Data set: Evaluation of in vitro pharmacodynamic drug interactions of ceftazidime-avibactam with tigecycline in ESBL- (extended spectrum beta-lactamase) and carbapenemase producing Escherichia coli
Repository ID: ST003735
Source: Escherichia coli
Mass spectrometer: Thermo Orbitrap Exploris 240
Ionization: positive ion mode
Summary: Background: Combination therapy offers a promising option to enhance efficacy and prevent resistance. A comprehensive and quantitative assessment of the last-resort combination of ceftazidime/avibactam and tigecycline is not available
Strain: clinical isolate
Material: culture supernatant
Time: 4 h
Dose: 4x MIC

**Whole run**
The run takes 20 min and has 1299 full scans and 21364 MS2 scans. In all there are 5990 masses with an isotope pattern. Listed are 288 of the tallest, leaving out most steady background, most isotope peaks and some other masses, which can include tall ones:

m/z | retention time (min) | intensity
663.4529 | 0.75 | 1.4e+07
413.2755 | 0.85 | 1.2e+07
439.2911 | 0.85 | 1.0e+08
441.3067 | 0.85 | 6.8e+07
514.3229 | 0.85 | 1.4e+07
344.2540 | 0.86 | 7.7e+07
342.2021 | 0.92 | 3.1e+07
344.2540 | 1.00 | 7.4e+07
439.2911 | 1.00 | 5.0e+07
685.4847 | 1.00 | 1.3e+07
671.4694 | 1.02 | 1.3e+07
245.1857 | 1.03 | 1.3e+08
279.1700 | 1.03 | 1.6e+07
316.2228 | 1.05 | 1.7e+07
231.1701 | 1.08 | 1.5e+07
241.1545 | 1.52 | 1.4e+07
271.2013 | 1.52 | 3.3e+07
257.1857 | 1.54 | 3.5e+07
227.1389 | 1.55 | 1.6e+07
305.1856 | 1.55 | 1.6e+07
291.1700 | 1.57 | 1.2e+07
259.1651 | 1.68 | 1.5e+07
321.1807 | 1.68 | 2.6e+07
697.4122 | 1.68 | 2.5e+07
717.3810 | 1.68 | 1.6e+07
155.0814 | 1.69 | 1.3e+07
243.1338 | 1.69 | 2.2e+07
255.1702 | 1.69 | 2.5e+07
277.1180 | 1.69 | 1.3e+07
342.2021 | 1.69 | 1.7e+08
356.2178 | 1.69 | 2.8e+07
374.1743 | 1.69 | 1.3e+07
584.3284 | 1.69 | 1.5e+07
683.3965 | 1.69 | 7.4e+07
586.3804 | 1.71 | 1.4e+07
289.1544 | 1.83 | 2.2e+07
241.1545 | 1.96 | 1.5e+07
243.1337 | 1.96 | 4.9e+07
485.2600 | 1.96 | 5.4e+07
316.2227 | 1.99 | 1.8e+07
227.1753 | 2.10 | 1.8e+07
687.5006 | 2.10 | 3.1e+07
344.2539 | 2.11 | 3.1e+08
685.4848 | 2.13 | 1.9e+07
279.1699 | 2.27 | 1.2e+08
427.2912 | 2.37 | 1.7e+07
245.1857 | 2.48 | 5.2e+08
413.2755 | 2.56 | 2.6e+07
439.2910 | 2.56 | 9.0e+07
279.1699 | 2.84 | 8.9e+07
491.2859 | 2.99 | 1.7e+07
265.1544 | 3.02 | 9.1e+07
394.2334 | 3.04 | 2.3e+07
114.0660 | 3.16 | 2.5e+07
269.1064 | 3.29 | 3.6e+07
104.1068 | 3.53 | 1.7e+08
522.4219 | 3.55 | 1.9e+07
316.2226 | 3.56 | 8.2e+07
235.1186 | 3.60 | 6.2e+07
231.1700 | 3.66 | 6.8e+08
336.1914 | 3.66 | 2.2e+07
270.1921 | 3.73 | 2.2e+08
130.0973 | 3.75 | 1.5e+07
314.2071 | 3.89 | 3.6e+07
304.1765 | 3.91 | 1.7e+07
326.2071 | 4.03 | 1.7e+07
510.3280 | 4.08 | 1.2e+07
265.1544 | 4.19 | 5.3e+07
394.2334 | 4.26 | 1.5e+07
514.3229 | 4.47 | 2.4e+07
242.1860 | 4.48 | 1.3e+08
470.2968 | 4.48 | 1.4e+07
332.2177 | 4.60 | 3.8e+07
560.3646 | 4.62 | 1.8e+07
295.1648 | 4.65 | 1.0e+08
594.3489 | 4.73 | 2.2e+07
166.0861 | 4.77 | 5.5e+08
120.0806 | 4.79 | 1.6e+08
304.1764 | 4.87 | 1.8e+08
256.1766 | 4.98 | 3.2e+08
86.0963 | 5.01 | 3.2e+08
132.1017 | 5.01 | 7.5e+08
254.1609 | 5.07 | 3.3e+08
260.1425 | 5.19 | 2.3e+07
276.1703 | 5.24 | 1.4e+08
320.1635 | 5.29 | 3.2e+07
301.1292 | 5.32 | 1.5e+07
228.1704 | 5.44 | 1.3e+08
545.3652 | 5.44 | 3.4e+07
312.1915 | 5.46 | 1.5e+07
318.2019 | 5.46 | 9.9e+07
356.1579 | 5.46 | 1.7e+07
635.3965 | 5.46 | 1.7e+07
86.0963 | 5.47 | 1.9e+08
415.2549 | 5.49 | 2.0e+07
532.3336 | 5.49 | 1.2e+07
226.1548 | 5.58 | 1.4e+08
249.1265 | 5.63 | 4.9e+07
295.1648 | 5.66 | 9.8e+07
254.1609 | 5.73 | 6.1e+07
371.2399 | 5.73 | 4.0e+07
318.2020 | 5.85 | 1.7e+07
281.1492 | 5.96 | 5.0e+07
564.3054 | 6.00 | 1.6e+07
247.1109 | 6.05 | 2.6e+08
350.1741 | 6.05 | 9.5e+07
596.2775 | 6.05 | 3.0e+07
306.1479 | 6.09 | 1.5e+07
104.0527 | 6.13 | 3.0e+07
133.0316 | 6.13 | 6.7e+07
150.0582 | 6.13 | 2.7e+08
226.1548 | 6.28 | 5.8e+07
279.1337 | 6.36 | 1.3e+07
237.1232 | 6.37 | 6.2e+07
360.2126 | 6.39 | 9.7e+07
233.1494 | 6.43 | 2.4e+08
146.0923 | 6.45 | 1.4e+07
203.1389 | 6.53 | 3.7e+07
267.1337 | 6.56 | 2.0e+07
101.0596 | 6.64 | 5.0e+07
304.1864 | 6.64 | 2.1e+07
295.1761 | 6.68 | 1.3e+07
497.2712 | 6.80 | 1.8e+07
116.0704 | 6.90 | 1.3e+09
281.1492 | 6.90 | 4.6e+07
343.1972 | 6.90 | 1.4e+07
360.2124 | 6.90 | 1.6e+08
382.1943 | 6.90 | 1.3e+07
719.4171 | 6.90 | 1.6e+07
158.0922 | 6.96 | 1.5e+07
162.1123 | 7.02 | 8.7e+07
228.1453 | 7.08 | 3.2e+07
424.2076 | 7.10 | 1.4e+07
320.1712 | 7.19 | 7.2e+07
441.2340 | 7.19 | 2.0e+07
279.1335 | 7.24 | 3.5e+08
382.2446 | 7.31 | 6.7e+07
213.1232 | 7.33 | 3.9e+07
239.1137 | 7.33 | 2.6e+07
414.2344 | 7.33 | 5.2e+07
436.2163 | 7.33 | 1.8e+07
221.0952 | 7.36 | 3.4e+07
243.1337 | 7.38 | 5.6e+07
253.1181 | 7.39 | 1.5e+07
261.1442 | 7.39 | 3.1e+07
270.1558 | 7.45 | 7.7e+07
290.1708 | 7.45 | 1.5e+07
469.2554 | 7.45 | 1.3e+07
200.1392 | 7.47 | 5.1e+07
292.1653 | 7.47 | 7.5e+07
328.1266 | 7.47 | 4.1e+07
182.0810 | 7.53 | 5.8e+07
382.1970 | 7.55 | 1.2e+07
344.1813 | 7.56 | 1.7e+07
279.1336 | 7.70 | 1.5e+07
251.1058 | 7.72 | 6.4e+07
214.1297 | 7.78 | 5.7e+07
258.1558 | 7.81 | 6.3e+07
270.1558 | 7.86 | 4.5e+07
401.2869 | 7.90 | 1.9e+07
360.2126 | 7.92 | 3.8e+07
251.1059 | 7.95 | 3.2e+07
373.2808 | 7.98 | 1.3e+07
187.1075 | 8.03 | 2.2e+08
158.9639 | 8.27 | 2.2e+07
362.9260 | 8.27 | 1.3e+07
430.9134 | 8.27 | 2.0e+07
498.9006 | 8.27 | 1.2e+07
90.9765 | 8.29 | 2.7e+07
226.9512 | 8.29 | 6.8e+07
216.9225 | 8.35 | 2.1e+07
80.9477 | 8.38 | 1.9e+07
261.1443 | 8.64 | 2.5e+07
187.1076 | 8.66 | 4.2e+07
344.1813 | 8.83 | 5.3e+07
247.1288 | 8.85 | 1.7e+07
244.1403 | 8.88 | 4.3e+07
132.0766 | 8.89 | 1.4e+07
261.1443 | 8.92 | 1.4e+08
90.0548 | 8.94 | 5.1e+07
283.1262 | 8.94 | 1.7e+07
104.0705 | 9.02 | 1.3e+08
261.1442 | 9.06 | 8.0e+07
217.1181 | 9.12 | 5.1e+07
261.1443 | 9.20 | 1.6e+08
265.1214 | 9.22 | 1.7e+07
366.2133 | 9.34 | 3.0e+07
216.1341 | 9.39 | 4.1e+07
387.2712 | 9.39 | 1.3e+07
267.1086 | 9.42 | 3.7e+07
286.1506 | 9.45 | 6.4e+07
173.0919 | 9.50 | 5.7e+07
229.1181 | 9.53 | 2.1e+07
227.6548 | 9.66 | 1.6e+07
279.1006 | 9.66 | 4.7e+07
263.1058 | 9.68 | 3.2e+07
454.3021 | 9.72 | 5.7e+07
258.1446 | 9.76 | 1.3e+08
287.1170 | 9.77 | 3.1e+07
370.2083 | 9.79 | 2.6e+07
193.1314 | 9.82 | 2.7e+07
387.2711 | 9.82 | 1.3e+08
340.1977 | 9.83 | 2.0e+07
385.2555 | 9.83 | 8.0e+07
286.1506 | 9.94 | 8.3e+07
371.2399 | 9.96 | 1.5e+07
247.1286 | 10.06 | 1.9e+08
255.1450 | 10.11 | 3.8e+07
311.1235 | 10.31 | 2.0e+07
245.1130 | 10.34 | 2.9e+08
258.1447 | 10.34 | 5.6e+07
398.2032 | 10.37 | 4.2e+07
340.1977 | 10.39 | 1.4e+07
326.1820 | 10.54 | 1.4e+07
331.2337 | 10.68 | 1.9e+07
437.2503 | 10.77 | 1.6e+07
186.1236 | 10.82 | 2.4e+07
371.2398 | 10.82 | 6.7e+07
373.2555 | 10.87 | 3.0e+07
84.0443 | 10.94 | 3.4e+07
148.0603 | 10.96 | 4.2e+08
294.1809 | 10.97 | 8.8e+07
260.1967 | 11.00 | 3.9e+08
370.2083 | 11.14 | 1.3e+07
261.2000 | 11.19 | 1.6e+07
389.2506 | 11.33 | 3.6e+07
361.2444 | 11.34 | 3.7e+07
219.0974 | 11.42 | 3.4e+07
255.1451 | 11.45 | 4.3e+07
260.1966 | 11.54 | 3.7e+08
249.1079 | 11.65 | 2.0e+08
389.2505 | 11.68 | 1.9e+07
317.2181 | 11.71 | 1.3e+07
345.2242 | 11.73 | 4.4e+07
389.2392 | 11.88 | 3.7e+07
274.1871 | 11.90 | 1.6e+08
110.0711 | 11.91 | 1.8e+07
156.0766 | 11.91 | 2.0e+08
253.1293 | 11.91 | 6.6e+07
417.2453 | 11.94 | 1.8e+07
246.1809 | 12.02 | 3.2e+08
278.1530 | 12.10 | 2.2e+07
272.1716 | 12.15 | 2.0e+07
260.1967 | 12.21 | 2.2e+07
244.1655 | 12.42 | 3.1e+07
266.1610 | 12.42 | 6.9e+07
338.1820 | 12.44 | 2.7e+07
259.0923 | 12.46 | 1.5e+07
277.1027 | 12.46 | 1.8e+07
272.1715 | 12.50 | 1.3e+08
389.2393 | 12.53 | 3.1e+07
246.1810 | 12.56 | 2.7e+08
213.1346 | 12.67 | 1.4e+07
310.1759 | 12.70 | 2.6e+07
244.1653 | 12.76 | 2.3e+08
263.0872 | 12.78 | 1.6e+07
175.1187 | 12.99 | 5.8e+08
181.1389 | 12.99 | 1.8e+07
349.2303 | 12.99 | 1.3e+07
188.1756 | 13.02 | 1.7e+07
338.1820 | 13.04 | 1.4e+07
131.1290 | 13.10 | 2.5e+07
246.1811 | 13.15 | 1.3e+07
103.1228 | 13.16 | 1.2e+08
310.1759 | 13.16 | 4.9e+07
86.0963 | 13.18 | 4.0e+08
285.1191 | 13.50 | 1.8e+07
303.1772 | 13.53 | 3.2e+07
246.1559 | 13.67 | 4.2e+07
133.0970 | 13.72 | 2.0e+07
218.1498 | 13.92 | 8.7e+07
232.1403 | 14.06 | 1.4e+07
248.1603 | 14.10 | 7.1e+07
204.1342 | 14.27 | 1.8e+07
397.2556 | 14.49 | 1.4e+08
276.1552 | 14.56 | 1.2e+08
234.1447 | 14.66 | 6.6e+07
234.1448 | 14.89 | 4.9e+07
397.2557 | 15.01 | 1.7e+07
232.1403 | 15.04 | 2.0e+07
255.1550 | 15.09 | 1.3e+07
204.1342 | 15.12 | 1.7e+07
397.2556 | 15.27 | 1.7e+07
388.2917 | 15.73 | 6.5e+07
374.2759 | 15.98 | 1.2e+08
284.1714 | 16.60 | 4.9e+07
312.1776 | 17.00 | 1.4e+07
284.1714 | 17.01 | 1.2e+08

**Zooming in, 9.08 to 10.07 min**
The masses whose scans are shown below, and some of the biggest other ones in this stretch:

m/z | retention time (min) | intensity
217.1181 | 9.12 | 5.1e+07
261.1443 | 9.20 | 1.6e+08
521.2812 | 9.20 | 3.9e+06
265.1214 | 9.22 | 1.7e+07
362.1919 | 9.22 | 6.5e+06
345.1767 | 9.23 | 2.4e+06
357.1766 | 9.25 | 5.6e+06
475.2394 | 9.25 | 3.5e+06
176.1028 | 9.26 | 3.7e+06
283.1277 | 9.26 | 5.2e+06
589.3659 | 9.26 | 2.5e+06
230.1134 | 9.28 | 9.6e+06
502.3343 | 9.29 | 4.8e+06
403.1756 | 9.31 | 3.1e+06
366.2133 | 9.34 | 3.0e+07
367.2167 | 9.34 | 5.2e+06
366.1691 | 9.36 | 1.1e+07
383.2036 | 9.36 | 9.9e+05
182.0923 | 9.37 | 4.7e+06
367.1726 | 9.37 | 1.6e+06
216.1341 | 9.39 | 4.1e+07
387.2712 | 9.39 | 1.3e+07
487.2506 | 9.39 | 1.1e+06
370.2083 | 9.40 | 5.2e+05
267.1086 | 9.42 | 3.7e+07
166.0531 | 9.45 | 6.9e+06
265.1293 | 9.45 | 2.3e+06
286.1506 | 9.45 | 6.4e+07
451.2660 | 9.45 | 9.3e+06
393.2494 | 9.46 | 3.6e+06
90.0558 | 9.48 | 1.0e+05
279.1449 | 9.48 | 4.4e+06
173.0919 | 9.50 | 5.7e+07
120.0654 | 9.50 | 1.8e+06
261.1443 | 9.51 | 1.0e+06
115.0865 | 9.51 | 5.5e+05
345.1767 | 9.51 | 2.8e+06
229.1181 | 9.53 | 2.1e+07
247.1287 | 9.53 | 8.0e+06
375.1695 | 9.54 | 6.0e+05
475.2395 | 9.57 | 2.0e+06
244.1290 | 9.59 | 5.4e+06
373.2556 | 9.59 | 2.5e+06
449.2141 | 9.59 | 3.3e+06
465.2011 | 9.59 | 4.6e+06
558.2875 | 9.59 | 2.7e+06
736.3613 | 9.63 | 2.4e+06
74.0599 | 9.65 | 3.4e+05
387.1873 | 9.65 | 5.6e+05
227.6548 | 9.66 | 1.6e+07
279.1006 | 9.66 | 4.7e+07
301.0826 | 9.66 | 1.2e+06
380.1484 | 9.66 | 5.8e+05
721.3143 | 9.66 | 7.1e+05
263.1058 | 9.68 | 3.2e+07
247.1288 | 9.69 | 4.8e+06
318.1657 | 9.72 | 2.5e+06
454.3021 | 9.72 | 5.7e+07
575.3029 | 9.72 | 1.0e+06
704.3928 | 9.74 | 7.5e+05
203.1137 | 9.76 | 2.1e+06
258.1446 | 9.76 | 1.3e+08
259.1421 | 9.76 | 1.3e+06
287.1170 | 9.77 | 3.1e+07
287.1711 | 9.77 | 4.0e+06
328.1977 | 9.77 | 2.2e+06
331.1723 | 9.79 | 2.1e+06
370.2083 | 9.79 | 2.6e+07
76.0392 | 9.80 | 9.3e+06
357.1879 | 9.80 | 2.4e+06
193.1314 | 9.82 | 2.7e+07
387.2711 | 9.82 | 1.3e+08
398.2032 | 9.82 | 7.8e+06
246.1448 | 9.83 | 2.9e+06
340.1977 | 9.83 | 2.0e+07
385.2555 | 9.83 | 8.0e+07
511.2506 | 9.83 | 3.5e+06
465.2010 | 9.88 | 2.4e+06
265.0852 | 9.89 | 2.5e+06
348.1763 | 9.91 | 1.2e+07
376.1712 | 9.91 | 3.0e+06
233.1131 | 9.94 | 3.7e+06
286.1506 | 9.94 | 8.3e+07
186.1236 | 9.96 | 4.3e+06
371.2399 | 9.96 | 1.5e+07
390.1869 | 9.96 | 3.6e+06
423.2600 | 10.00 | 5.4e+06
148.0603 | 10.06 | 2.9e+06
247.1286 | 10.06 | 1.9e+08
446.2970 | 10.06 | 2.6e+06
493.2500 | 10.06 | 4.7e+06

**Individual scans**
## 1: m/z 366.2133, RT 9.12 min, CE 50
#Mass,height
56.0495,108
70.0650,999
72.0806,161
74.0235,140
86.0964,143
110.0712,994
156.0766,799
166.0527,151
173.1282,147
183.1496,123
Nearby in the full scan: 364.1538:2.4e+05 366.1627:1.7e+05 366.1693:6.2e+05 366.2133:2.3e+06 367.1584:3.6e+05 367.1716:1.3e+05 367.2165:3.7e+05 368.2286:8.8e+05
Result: [M+H]+ of C17H27N5O4; a weak lead is CCC(C)C(NC(=O)C1CCCN1)C(=O)NC(Cc1cnc[nH]1)C(=O)O or something close to it.
Peak formulas, by exact mass: 56.0495 C3H6N+; 70.0650 C4H8N+; 72.0806 C4H10N+; 74.0235 C2H4NO2+; 86.0964 C5H12N+; 110.0712 C5H8N3+; 156.0766 C6H10N3O2+; 166.0527 C11H6N2+•; 173.1282 C8H17N2O2+; 183.1496 C10H19N2O+
Candidates for C17H27N5O4 [M+H]+, with the chance of each: CCC(C)C(NC(=O)C1CCCN1)C(=O)NC(Cc1cnc[nH]1)C(=O)O 0.18; CC(C)CC(NC(=O)C1CCCN1)C(=O)NC(Cc1cnc[nH]1)C(=O)O 0.08; none of these 0.74

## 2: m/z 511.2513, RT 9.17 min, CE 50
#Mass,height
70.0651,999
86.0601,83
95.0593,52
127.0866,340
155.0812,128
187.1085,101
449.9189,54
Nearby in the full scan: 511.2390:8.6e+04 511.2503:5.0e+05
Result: [M+H]+ of C22H34N6O8; a weak lead is CC(NC(=O)C1CCCN1C(=O)CNC(=O)C1CC(O)CN1C(=O)C1CCCN1C(=O)CN)C(=O)O or something close to it.
Peak formulas, by exact mass: 70.0651 C4H8N+; 86.0601 C4H8NO+; 127.0866 C6H11N2O+; 155.0812 C7H11N2O2+; 187.1085 C8H15N2O3+

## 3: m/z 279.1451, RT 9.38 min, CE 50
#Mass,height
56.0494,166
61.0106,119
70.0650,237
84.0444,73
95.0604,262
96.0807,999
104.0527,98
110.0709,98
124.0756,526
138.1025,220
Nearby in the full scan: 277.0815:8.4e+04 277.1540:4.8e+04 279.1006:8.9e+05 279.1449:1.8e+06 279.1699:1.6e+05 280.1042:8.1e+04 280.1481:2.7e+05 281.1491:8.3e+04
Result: Best ion formula, uncertain: C13H19N4O3+.
Peak formulas, by exact mass: 56.0494 C3H6N+; 70.0650 C4H8N+; 84.0444 C4H6NO+; 95.0604 C5H7N2+; 96.0807 C6H10N+; 110.0709 C5H8N3+; 124.0756 C7H10NO+; 138.1025 C7H12N3+
Candidates for C13H20N4O4 [M+H-H2O]+, with the chance of each: O=C(O)C(Cc1cnc[nH]1)NCCN1CCCC1C(=O)O 0.22; none of these 0.78

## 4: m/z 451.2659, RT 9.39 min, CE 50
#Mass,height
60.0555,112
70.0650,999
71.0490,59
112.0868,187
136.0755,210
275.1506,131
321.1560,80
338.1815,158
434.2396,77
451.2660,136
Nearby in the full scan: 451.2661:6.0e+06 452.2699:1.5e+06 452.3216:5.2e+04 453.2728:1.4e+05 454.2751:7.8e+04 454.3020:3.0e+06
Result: [M+H]+ of C21H34N6O5; a weak lead is Arg-Tyr-Ile, CCC(C)C(NC(=O)C(Cc1ccc(O)cc1)NC(=O)C(N)CCCN=C(N)N)C(=O)O or something close to it. Class: Polypeptides.
Peak formulas, by exact mass: 70.0650 C4H8N+; 71.0490 C4H7O+; 112.0868 C5H10N3+; 136.0755 C8H10NO+; 275.1506 C14H19N4O2+; 321.1560 C15H21N4O4+; 338.1815 C15H24N5O4+; 434.2396 C21H32N5O5+; 451.2660 C21H35N6O5+ precursor

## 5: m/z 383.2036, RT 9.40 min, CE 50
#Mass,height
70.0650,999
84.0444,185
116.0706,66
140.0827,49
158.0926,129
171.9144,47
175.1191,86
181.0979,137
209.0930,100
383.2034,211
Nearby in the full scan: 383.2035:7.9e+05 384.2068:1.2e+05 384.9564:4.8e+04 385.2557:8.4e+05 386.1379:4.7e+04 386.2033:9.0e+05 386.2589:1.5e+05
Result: [M+H]+ of C16H26N6O5; a weak lead is PyroGlu-Pro-Arg, NC(N)=NCCCC(NC(=O)C1CCCN1C(=O)C1CCC(=O)N1)C(=O)O or something close to it.
Peak formulas, by exact mass: 70.0650 C4H8N+; 84.0444 C4H6NO+; 116.0706 C5H10NO2+; 158.0926 C6H12N3O2+; 175.1191 C6H15N4O2+; 181.0979 C9H13N2O2+; 383.2034 C16H27N6O5+ precursor

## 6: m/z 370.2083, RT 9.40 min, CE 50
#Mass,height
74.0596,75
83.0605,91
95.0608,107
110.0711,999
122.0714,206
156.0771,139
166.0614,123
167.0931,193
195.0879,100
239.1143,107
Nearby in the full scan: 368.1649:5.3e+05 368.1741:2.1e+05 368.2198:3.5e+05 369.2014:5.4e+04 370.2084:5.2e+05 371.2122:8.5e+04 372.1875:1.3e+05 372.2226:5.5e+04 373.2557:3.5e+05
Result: [M+H]+ of C16H27N5O5; a weak lead is CCC(C)C(NC(=O)C(Cc1cnc[nH]1)NC(=O)C(N)C(C)O)C(=O)O or something close to it.
Peak formulas, by exact mass: 74.0596 C3H8NO+; 83.0605 C4H7N2+; 95.0608 C5H7N2+; 110.0711 C5H8N3+; 122.0714 C6H8N3+; 156.0771 C6H10N3O2+; 166.0614 C7H8N3O2+; 167.0931 C7H11N4O+; 195.0879 C8H11N4O2+; 239.1143 C10H15N4O3+

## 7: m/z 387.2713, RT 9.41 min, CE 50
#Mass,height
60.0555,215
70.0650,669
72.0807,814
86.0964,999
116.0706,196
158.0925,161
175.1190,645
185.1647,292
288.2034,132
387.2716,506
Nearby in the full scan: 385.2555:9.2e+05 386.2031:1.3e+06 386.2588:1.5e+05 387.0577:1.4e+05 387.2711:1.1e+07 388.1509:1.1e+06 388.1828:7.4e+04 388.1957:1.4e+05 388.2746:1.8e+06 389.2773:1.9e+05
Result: [M+H]+ of C17H34N6O4; a weak lead is VIR, CCC(C)C(NC(=O)C(N)C(C)C)C(=O)NC(CCCN=C(N)N)C(=O)O or something close to it.
Peak formulas, by exact mass: 70.0650 C4H8N+; 72.0807 C4H10N+; 86.0964 C5H12N+; 116.0706 C5H10NO2+; 158.0925 C6H12N3O2+; 175.1190 C6H15N4O2+; 185.1647 C10H21N2O+; 288.2034 C12H26N5O3+; 387.2716 C17H35N6O4+ precursor
Candidates for C17H34N6O4 [M+H]+, with the chance of each: VIR, CCC(C)C(NC(=O)C(N)C(C)C)C(=O)NC(CCCN=C(N)N)C(=O)O 0.18; valylleucylarginine, CC(C)CC(NC(=O)C(N)C(C)C)C(=O)NC(CCCN=C(N)N)C(=O)O 0.10; none of these 0.72

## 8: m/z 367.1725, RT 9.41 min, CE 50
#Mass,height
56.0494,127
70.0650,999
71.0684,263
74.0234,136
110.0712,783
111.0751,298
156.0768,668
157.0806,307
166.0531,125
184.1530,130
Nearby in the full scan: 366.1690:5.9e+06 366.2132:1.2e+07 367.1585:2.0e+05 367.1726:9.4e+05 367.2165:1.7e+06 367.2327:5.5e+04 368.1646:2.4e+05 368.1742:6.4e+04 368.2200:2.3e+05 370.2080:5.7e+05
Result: Ion C14H28N3O6S+, likely [M+H]+ of C14H27N3O6S; structure open. The selected precursor is its M+1 isotope peak. The spectrum may be mixed.

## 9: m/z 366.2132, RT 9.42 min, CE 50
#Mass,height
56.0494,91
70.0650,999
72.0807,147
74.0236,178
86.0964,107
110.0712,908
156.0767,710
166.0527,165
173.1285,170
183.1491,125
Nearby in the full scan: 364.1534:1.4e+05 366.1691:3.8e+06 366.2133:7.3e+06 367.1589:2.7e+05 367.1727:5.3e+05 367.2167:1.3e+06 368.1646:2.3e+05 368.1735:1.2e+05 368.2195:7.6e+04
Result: [M+H]+ of C17H27N5O4; a weak lead is CCC(C)C(NC(=O)C1CCCN1)C(=O)NC(Cc1cnc[nH]1)C(=O)O or something close to it.
Peak formulas, by exact mass: 56.0494 C3H6N+; 70.0650 C4H8N+; 72.0807 C4H10N+; 74.0236 C2H4NO2+; 86.0964 C5H12N+; 110.0712 C5H8N3+; 156.0767 C6H10N3O2+; 166.0527 C11H6N2+•; 173.1285 C8H17N2O2+; 183.1491 C10H19N2O+
Candidates for C17H27N5O4 [M+H]+, with the chance of each: CCC(C)C(NC(=O)C1CCCN1)C(=O)NC(Cc1cnc[nH]1)C(=O)O 0.18; CC(C)CC(NC(=O)C1CCCN1)C(=O)NC(Cc1cnc[nH]1)C(=O)O 0.08; none of these 0.74

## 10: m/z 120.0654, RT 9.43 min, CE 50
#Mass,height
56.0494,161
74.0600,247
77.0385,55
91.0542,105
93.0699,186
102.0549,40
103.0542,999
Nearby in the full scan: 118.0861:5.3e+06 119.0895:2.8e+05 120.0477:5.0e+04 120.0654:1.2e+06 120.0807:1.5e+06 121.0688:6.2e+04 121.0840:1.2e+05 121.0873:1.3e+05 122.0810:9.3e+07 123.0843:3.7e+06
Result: Composition C4H10NO3+; not identified further. The spectrum may be mixed.

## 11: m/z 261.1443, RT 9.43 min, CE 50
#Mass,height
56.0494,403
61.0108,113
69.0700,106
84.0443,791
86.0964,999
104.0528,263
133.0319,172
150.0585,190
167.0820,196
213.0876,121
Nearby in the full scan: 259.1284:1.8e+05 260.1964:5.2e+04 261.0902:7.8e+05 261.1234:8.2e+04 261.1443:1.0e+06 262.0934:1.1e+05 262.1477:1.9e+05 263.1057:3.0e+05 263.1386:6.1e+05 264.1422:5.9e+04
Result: [M+H]+ of C11H20N2O5; a weak lead is gamma-Glutamylleucine, CC(C)CC(NC(=O)CCC(N)C(=O)O)C(=O)O or something close to it. This scan alone may not settle the call.
Peak formulas, by exact mass: 56.0494 C3H6N+; 69.0700 C5H9+; 84.0443 C4H6NO+; 86.0964 C5H12N+; 167.0820 C8H11N2O2+; 213.0876 C9H13N2O4+

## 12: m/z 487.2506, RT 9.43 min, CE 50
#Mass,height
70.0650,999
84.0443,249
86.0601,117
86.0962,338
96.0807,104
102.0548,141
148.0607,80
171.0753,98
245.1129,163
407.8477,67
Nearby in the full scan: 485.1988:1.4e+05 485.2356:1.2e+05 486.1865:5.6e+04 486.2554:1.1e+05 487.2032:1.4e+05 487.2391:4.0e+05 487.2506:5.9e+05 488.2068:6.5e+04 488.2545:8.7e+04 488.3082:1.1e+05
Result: Ion C20H35N6O8+, likely [2M+H]+ of C10H17N3O4; structure open. Another ion of the same compound would help confirm this.
Peak formulas, by exact mass: 70.0650 C4H8N+; 84.0443 C4H6NO+; 86.0601 C4H8NO+; 86.0962 C5H12N+; 96.0807 C6H10N+; 102.0548 C4H8NO2+; 245.1129 C10H17N2O5+

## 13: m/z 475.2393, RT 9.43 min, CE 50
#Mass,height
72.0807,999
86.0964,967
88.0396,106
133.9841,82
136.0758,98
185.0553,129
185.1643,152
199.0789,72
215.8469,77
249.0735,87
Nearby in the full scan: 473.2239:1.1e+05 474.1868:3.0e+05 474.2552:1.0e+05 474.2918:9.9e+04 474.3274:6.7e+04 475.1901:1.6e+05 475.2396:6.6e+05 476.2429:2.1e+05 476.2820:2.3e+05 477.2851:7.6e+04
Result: Composition C20H35N4O9+; not identified further. This scan alone may not settle the call.
Peak formulas, by exact mass: 72.0807 C4H10N+; 86.0964 C5H12N+; 88.0396 C3H6NO2+; 136.0758 C8H10NO+; 185.0553 C7H9N2O4+; 185.1643 C10H21N2O+

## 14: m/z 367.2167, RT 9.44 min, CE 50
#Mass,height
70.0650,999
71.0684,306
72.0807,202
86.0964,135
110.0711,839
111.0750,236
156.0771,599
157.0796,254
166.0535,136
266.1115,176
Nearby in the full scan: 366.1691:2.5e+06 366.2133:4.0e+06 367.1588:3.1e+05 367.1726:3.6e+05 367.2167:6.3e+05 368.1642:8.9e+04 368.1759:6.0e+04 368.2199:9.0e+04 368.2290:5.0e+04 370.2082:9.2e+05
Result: [M+H]+ of C17H27N5O4; a weak lead is CCC(C)C(NC(=O)C1CCCN1)C(=O)NC(Cc1cnc[nH]1)C(=O)O or something close to it. The selected precursor is its M+1 isotope peak. The spectrum may be mixed.

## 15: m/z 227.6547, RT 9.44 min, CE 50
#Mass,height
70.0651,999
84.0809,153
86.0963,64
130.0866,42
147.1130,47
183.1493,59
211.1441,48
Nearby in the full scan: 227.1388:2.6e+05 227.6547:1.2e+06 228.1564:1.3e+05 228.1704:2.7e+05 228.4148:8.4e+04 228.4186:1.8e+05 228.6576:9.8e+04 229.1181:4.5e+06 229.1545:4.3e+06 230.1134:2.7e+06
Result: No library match. No confident formula.

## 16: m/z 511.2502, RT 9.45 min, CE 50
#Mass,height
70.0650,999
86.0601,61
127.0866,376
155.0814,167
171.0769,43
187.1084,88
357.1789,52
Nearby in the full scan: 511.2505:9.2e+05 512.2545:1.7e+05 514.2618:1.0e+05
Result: [M+H]+ of C22H34N6O8; a weak lead is CC(NC(=O)C1CCCN1C(=O)CNC(=O)C1CC(O)CN1C(=O)C1CCCN1C(=O)CN)C(=O)O or something close to it.
Peak formulas, by exact mass: 70.0650 C4H8N+; 86.0601 C4H8NO+; 127.0866 C6H11N2O+; 155.0814 C7H11N2O2+; 171.0769 C7H11N2O3+; 187.1084 C8H15N2O3+

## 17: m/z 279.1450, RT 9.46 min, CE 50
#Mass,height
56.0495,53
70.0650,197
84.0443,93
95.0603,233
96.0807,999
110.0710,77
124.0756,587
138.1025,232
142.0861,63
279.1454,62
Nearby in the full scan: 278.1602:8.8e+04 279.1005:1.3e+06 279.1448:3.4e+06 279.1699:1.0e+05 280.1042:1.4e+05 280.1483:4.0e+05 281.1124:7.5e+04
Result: Best ion formula, uncertain: C13H19N4O3+.
Peak formulas, by exact mass: 56.0495 C3H6N+; 70.0650 C4H8N+; 84.0443 C4H6NO+; 95.0603 C5H7N2+; 96.0807 C6H10N+; 110.0710 C5H8N3+; 124.0756 C7H10NO+; 138.1025 C7H12N3+; 142.0861 C7H12NO2+; 279.1454 C13H19N4O3+ precursor
Candidates for C13H20N4O4 [M+H-H2O]+, with the chance of each: O=C(O)C(Cc1cnc[nH]1)NCCN1CCCC1C(=O)O 0.22; none of these 0.78

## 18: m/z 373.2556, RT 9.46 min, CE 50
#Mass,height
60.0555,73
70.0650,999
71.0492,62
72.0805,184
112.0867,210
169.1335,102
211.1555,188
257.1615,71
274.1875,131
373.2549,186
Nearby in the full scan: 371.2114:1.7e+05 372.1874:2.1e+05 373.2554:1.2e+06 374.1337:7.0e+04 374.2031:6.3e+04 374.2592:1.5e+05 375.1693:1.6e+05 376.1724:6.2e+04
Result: [M+H]+ of C16H32N6O4; a weak lead is Arg-Val-Val, CC(C)C(NC(=O)C(NC(=O)C(N)CCCN=C(N)N)C(C)C)C(=O)O or something close to it.
Peak formulas, by exact mass: 70.0650 C4H8N+; 71.0492 C4H7O+; 72.0805 C4H10N+; 112.0867 C5H10N3+; 169.1335 C9H17N2O+; 211.1555 C10H19N4O+; 257.1615 C11H21N4O3+; 274.1875 C11H24N5O3+; 373.2549 C16H33N6O4+ precursor

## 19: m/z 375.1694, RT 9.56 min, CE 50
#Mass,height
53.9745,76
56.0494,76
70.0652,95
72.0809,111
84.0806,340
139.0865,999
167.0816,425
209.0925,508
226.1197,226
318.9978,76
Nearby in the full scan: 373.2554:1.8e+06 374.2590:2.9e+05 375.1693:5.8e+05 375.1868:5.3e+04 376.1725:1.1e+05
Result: Ion C15H27N4O5S+, likely [M+H]+ of C15H26N4O5S; structure open.
Peak formulas, by exact mass: 56.0494 C3H6N+; 70.0652 C4H8N+; 72.0809 C4H10N+; 84.0806 C5H10N+; 139.0865 C7H11N2O+; 167.0816 C8H11N2O2+; 209.0925 C10H13N2O3+; 226.1197 C12H18O4+•

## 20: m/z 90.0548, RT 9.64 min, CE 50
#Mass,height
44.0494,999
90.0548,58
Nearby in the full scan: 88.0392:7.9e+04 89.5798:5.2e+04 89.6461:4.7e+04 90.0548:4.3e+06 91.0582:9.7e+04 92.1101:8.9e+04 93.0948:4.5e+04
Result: [M+H]+ of C3H7NO2; best candidate, uncertain: Alanine, CC(N)C(=O)O.
Peak formulas, by exact mass: 44.0494 C2H6N+; 90.0548 C3H8NO2+ precursor
Candidates for C3H7NO2 [M+H]+, with the chance of each: Alanine, CC(N)C(=O)O 0.51; Sarcosine, CNCC(=O)O 0.13; none of these 0.36

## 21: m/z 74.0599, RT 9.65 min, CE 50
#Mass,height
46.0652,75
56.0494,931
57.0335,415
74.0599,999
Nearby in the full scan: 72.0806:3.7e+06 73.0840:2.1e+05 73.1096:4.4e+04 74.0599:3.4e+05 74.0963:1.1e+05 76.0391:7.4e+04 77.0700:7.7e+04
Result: Ion C3H8NO+, likely [M+H]+ of C3H7NO; structure open.
Peak formulas, by exact mass: 46.0652 C2H8N+; 56.0494 C3H6N+; 57.0335 C3H5O+; 74.0599 C3H8NO+ precursor
Candidates for C3H7NO [M+H]+, with the chance of each: Aminoacetone, CC(=O)CN 0.39; Propanamide, CCC(N)=O 0.09; 2-aminoprop-2-en-1-ol, C=C(N)CO 0.03; none of these 0.49

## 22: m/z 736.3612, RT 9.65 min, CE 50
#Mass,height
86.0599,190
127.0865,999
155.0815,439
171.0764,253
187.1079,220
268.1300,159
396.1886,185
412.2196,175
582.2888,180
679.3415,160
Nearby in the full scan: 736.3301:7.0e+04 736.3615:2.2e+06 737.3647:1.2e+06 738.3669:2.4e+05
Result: Ion C32H50N9O11+, likely [M+H]+ of C32H49N9O11; structure open.
Peak formulas, by exact mass: 86.0599 C4H8NO+; 127.0865 C6H11N2O+; 155.0815 C7H11N2O2+; 171.0764 C7H11N2O3+; 187.1079 C8H15N2O3+; 268.1300 C13H14N7+; 582.2888 C25H40N7O9+; 679.3415 C30H47N8O10+
Candidates for C32H49N9O11 [M+H]+, with the chance of each: CC(NC(=O)C1CCCN1C(=O)CNC(=O)C(C)NC(=O)C1CCCN1C(=O)CNC(=O)C1CC(O)CN1C(=O)C1CCCN1C(=O)CN)C(=O)O (in silico) 0.16; none of these 0.84

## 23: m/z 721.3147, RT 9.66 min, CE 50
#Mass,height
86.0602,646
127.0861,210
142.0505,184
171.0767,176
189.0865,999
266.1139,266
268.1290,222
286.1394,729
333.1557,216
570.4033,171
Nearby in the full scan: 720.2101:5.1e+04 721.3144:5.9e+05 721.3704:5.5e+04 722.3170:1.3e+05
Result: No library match. No confident formula. By mass alone: 171.0767 C7H11N2O3+, 127.0861 C6H11N2O+, 86.0602 C4H8NO+.

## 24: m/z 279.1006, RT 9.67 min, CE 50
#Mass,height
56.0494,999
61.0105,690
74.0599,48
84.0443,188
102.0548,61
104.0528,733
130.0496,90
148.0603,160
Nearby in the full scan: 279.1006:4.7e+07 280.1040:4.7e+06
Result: [M+H]+ of C10H18N2O5S; a weak lead is Met-Glu, CSCCC(N)C(=O)NC(CCC(=O)O)C(=O)O or something close to it. Class: Carboxylic acids and derivatives.
Peak formulas, by exact mass: 56.0494 C3H6N+; 61.0105 C2H5S+; 74.0599 C3H8NO+; 84.0443 C4H6NO+; 102.0548 C4H8NO2+; 104.0528 C4H10NS+; 130.0496 C5H8NO3+; 148.0603 C5H10NO4+

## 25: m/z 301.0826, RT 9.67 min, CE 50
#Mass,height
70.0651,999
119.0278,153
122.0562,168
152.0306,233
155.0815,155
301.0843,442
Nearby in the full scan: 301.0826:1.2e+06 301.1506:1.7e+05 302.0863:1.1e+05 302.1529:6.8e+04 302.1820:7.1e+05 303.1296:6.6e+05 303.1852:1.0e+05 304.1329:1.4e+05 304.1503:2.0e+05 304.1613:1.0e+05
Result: Comes out with scan 24, and together they fit one molecule, C10H18N2O5S, as [M+H]+ there and [M+Na]+ here. So this ion is probably C10H18N2NaO5S+.
Peak formulas, by exact mass: 70.0651 C4H8N+; 119.0278 C3H7N2OS+; 155.0815 C7H11N2O2+; 301.0843 C10H18N2NaO5S+ precursor
Candidates for C10H18N2O5S [M+Na]+, with the chance of each: Met-Glu, CSCCC(N)C(=O)NC(CCC(=O)O)C(=O)O 0.11; none of these 0.89

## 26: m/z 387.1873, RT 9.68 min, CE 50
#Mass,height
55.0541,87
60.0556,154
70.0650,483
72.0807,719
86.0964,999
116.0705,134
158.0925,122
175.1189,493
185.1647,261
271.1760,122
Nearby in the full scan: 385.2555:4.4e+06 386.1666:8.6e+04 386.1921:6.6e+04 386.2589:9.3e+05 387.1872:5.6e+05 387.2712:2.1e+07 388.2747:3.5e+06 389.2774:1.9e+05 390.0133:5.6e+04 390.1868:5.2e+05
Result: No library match. Candidate ion formulas, none certain: C16H27N4O7+, score 0.58. If right, neutral C16H26N4O7, [M+H]+. If C16H27N4O7+: peaks explained: 271.1760 C12H23N4O3+, 185.1647 C10H21N2O+, 175.1189 C6H15N4O2+, 158.0925 C6H12N3O2+, 116.0705 C5H10NO2+, 86.0964 C5H12N+, 72.0807 C4H10N+, 70.0650 C4H8N+, 55.0541 C4H7+. The spectrum may be mixed.

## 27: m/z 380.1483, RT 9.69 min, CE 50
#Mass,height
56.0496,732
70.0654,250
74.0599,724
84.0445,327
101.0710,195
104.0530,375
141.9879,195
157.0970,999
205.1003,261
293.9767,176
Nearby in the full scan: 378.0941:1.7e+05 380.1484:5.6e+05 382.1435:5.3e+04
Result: [M+H]+ of C14H25N3O7S; a weak lead is Thr-Met-Glu, CSCCC(NC(=O)C(N)C(C)O)C(=O)NC(CCC(=O)O)C(=O)O or something close to it.
Peak formulas, by exact mass: 56.0496 C3H6N+; 70.0654 C4H8N+; 74.0599 C3H8NO+; 84.0445 C4H6NO+; 101.0710 C4H9N2O+; 104.0530 C4H10NS+; 141.9879 C3N3O4+; 157.0970 C7H13N2O2+; 205.1003 C8H17N2O2S+

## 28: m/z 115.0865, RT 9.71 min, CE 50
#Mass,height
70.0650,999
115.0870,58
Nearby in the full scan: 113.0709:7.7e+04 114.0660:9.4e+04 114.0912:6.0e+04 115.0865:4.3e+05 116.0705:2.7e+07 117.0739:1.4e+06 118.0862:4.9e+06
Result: Composition C5H11N2O+; not identified further. Possibly formed in the source.
Peak formulas, by exact mass: 70.0650 C4H8N+; 115.0870 C5H11N2O+ precursor

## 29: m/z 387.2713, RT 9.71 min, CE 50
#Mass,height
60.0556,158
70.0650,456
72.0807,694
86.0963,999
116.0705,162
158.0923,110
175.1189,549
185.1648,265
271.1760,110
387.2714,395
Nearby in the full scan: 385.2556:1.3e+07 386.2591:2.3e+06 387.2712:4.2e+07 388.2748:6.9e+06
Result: [M+H]+ of C17H34N6O4; a weak lead is VIR, CCC(C)C(NC(=O)C(N)C(C)C)C(=O)NC(CCCN=C(N)N)C(=O)O or something close to it.
Peak formulas, by exact mass: 70.0650 C4H8N+; 72.0807 C4H10N+; 86.0963 C5H12N+; 116.0705 C5H10NO2+; 158.0923 C6H12N3O2+; 175.1189 C6H15N4O2+; 185.1648 C10H21N2O+; 271.1760 C12H23N4O3+; 387.2714 C17H35N6O4+ precursor
Candidates for C17H34N6O4 [M+H]+, with the chance of each: VIR, CCC(C)C(NC(=O)C(N)C(C)C)C(=O)NC(CCCN=C(N)N)C(=O)O 0.18; valylleucylarginine, CC(C)CC(NC(=O)C(N)C(C)C)C(=O)NC(CCCN=C(N)N)C(=O)O 0.10; none of these 0.72

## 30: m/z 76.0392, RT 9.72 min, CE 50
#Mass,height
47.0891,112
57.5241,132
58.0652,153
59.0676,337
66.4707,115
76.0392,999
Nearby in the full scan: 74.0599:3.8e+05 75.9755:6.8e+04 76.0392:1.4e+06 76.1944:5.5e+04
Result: Best ion formula, uncertain: C2H6NO2+. Possibly formed in the source.

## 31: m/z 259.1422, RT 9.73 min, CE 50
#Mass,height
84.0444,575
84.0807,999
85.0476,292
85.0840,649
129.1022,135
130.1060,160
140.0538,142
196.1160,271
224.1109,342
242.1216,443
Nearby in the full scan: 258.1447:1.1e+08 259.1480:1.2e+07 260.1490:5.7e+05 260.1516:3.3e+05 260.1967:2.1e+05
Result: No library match. No confident formula. By mass alone: 129.1022 C6H13N2O+, 84.0807 C5H10N+, 84.0444 C4H6NO+. The spectrum may be mixed.

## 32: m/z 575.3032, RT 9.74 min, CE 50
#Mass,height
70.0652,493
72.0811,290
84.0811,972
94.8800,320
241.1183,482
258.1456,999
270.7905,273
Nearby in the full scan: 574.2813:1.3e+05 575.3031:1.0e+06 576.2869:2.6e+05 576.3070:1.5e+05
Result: Best ion formula, uncertain: C24H43N6O10+.
Peak formulas, by exact mass: 70.0652 C4H8N+; 72.0811 C4H10N+; 84.0811 C5H10N+; 241.1183 C11H17N2O4+

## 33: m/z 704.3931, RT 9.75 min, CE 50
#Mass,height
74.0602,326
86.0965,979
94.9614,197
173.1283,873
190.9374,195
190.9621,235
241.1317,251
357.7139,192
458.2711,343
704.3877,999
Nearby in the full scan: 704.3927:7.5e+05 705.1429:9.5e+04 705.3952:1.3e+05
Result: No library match. No confident formula. By mass alone: 173.1283 C8H17N2O2+, 86.0965 C5H12N+, 74.0602 C3H8NO+.

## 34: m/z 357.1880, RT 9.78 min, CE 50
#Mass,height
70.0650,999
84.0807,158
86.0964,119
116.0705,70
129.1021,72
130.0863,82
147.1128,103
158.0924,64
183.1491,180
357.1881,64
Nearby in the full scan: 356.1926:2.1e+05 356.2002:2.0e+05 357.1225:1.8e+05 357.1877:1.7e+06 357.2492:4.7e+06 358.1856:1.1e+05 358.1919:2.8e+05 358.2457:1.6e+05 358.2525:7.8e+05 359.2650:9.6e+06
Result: Best ion formula, uncertain: C14H25N6O5+. The spectrum may be mixed.
Peak formulas, by exact mass: 70.0650 C4H8N+; 84.0807 C5H10N+; 86.0964 C5H12N+; 116.0705 C5H10NO2+; 129.1021 C6H13N2O+; 130.0863 C6H12NO2+; 147.1128 C6H15N2O2+; 158.0924 C6H12N3O2+; 183.1491 C10H19N2O+; 357.1881 C14H25N6O5+ precursor
Candidates for C14H24N6O5 [M+H]+, with the chance of each: PyroGlu-Ala-Arg, CC(NC(=O)C1CCC(=O)N1)C(=O)NC(CCCN=C(N)N)C(=O)O 0.25; none of these 0.75

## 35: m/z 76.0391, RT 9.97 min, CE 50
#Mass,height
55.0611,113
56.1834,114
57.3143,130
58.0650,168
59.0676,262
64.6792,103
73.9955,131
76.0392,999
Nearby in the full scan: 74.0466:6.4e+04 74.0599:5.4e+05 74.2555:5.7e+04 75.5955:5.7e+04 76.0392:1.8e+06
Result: Best ion formula, uncertain: C2H6NO2+.

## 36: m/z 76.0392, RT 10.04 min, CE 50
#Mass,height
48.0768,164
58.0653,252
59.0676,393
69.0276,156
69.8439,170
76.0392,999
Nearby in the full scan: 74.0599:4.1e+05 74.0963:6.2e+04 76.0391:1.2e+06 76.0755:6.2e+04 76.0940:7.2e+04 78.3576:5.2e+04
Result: Best ion formula, uncertain: C2H6NO2+.

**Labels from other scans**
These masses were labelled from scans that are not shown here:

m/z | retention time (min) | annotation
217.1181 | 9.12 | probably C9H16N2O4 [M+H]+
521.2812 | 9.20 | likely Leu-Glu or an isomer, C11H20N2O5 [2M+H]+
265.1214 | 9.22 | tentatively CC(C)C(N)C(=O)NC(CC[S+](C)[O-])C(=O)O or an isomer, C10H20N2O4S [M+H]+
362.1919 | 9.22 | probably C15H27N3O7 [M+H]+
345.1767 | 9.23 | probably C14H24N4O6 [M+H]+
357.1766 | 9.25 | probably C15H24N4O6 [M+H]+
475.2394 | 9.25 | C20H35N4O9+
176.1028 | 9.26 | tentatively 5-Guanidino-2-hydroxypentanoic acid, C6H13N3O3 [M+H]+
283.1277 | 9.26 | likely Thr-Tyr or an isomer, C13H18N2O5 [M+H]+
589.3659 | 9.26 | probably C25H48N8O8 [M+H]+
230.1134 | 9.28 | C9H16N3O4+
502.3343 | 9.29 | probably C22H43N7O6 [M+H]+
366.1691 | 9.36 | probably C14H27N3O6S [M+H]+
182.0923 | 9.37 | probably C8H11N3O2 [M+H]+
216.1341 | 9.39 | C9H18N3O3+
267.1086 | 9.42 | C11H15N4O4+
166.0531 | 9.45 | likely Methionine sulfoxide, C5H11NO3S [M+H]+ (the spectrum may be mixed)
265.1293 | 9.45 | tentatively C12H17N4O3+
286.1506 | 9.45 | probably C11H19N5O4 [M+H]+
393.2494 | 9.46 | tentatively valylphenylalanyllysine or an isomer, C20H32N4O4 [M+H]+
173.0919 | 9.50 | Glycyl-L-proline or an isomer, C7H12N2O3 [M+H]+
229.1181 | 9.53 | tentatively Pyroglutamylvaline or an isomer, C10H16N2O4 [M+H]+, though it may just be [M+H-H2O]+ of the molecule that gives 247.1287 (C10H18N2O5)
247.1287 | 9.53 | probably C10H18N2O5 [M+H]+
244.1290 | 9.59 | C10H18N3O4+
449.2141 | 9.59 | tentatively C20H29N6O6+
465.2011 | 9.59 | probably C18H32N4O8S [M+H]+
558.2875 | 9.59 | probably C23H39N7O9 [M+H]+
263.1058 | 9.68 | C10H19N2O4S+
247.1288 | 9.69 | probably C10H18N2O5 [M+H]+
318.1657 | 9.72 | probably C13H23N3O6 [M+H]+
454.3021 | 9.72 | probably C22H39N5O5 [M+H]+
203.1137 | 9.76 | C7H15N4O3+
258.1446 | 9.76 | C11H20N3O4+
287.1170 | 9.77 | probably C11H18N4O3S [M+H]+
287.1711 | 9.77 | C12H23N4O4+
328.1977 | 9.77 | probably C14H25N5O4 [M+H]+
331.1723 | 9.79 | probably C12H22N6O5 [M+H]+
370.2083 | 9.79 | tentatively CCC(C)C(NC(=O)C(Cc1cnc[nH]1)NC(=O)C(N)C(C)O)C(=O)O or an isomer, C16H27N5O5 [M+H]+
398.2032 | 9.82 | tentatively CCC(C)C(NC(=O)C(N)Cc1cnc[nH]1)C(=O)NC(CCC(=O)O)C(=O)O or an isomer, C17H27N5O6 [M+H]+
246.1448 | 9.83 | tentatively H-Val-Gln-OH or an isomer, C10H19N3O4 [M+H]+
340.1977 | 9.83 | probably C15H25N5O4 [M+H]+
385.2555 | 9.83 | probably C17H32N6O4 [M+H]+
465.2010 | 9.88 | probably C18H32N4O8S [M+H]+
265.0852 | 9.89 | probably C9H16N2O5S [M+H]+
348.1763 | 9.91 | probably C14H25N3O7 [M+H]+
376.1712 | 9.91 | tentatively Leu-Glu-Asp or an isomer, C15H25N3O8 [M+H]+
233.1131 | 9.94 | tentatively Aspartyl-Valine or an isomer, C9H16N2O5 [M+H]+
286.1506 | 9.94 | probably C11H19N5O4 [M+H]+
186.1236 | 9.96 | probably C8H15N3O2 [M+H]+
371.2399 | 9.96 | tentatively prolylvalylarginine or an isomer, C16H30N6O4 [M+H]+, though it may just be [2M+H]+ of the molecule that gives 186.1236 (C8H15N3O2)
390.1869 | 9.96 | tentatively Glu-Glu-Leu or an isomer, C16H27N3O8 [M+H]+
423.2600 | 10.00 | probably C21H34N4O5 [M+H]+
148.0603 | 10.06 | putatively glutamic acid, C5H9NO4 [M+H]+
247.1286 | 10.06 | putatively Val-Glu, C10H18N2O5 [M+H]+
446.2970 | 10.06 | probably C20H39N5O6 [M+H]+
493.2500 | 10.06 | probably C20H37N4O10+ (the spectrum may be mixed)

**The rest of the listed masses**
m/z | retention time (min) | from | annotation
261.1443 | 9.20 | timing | probably [M+H]+ of the molecule that gives 521.2812 (likely Leu-Glu or an isomer)
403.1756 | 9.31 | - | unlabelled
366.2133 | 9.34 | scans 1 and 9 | tentatively CCC(C)C(NC(=O)C1CCCN1)C(=O)NC(Cc1cnc[nH]1)C(=O)O or an isomer, C17H27N5O4 [M+H]+
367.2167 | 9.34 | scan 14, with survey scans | probably an isotope peak of 366.2133
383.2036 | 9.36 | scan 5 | tentatively PyroGlu-Pro-Arg or an isomer, C16H26N6O5 [M+H]+
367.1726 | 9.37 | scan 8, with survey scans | probably an isotope peak of 366.1691
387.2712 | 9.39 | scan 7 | tentatively VIR or an isomer, C17H34N6O4 [M+H]+
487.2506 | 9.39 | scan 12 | probably C10H17N3O4 [2M+H]+
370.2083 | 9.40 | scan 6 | tentatively CCC(C)C(NC(=O)C(Cc1cnc[nH]1)NC(=O)C(N)C(C)O)C(=O)O or an isomer, C16H27N5O5 [M+H]+
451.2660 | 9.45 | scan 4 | tentatively Arg-Tyr-Ile or an isomer, C21H34N6O5 [M+H]+
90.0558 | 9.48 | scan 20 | tentatively Alanine, C3H7NO2 [M+H]+
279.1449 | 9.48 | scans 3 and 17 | tentatively C13H19N4O3+
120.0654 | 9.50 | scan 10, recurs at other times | probably C4H10NO3+ (the spectrum may be mixed) (perhaps background, or a peak's tail)
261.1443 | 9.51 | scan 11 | tentatively gamma-Glutamylleucine or an isomer, C11H20N2O5 [M+H]+
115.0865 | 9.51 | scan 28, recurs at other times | C5H11N2O+ (perhaps background, or a peak's tail)
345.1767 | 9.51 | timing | probably [2M+H]+ of the molecule that gives 173.0919 (Glycyl-L-proline or an isomer)
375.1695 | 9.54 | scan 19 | probably C15H26N4O5S [M+H]+
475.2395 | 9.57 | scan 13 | probably C20H35N4O9+
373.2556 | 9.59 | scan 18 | tentatively Arg-Val-Val or an isomer, C16H32N6O4 [M+H]+
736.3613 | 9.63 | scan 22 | probably C32H49N9O11 [M+H]+
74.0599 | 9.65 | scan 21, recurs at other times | probably C3H7NO [M+H]+ (perhaps background, or a peak's tail)
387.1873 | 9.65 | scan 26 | unlabelled
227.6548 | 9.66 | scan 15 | unlabelled
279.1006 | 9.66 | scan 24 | tentatively Met-Glu or an isomer, C10H18N2O5S [M+H]+
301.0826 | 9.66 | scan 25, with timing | probably [M+Na]+ of the molecule that gives 279.1006 (tentatively Met-Glu or an isomer)
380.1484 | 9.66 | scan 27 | tentatively Thr-Met-Glu or an isomer, C14H25N3O7S [M+H]+
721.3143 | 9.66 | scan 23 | unlabelled
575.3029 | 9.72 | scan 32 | tentatively C24H43N6O10+
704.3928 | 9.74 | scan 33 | unlabelled
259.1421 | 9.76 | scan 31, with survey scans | probably an isotope peak of 258.1446
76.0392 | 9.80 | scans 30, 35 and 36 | tentatively C2H6NO2+
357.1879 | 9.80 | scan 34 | tentatively C14H25N6O5+ (the spectrum may be mixed)
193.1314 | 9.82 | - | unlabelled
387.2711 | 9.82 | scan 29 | tentatively VIR or an isomer, C17H34N6O4 [M+H]+
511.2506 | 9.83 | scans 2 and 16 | tentatively CC(NC(=O)C1CCCN1C(=O)CNC(=O)C1CC(O)CN1C(=O)C1CCCN1C(=O)CN)C(=O)O or an isomer, C22H34N6O8 [M+H]+

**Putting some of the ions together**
- At 9.20 min, 2 masses probably come from one molecule, likely Leu-Glu or an isomer (C11H20N2O5): 521.2812 [2M+H]+ and 261.1443 [M+H]+.
- At 9.50 min, 2 masses probably come from one molecule, Glycyl-L-proline or an isomer (C7H12N2O3): 173.0919 [M+H]+ and 345.1767 [2M+H]+.
- At 9.66 min, 2 masses probably come from one molecule, tentatively Met-Glu or an isomer (C10H18N2O5S): 279.1006 [M+H]+ and 301.0826 [M+Na]+.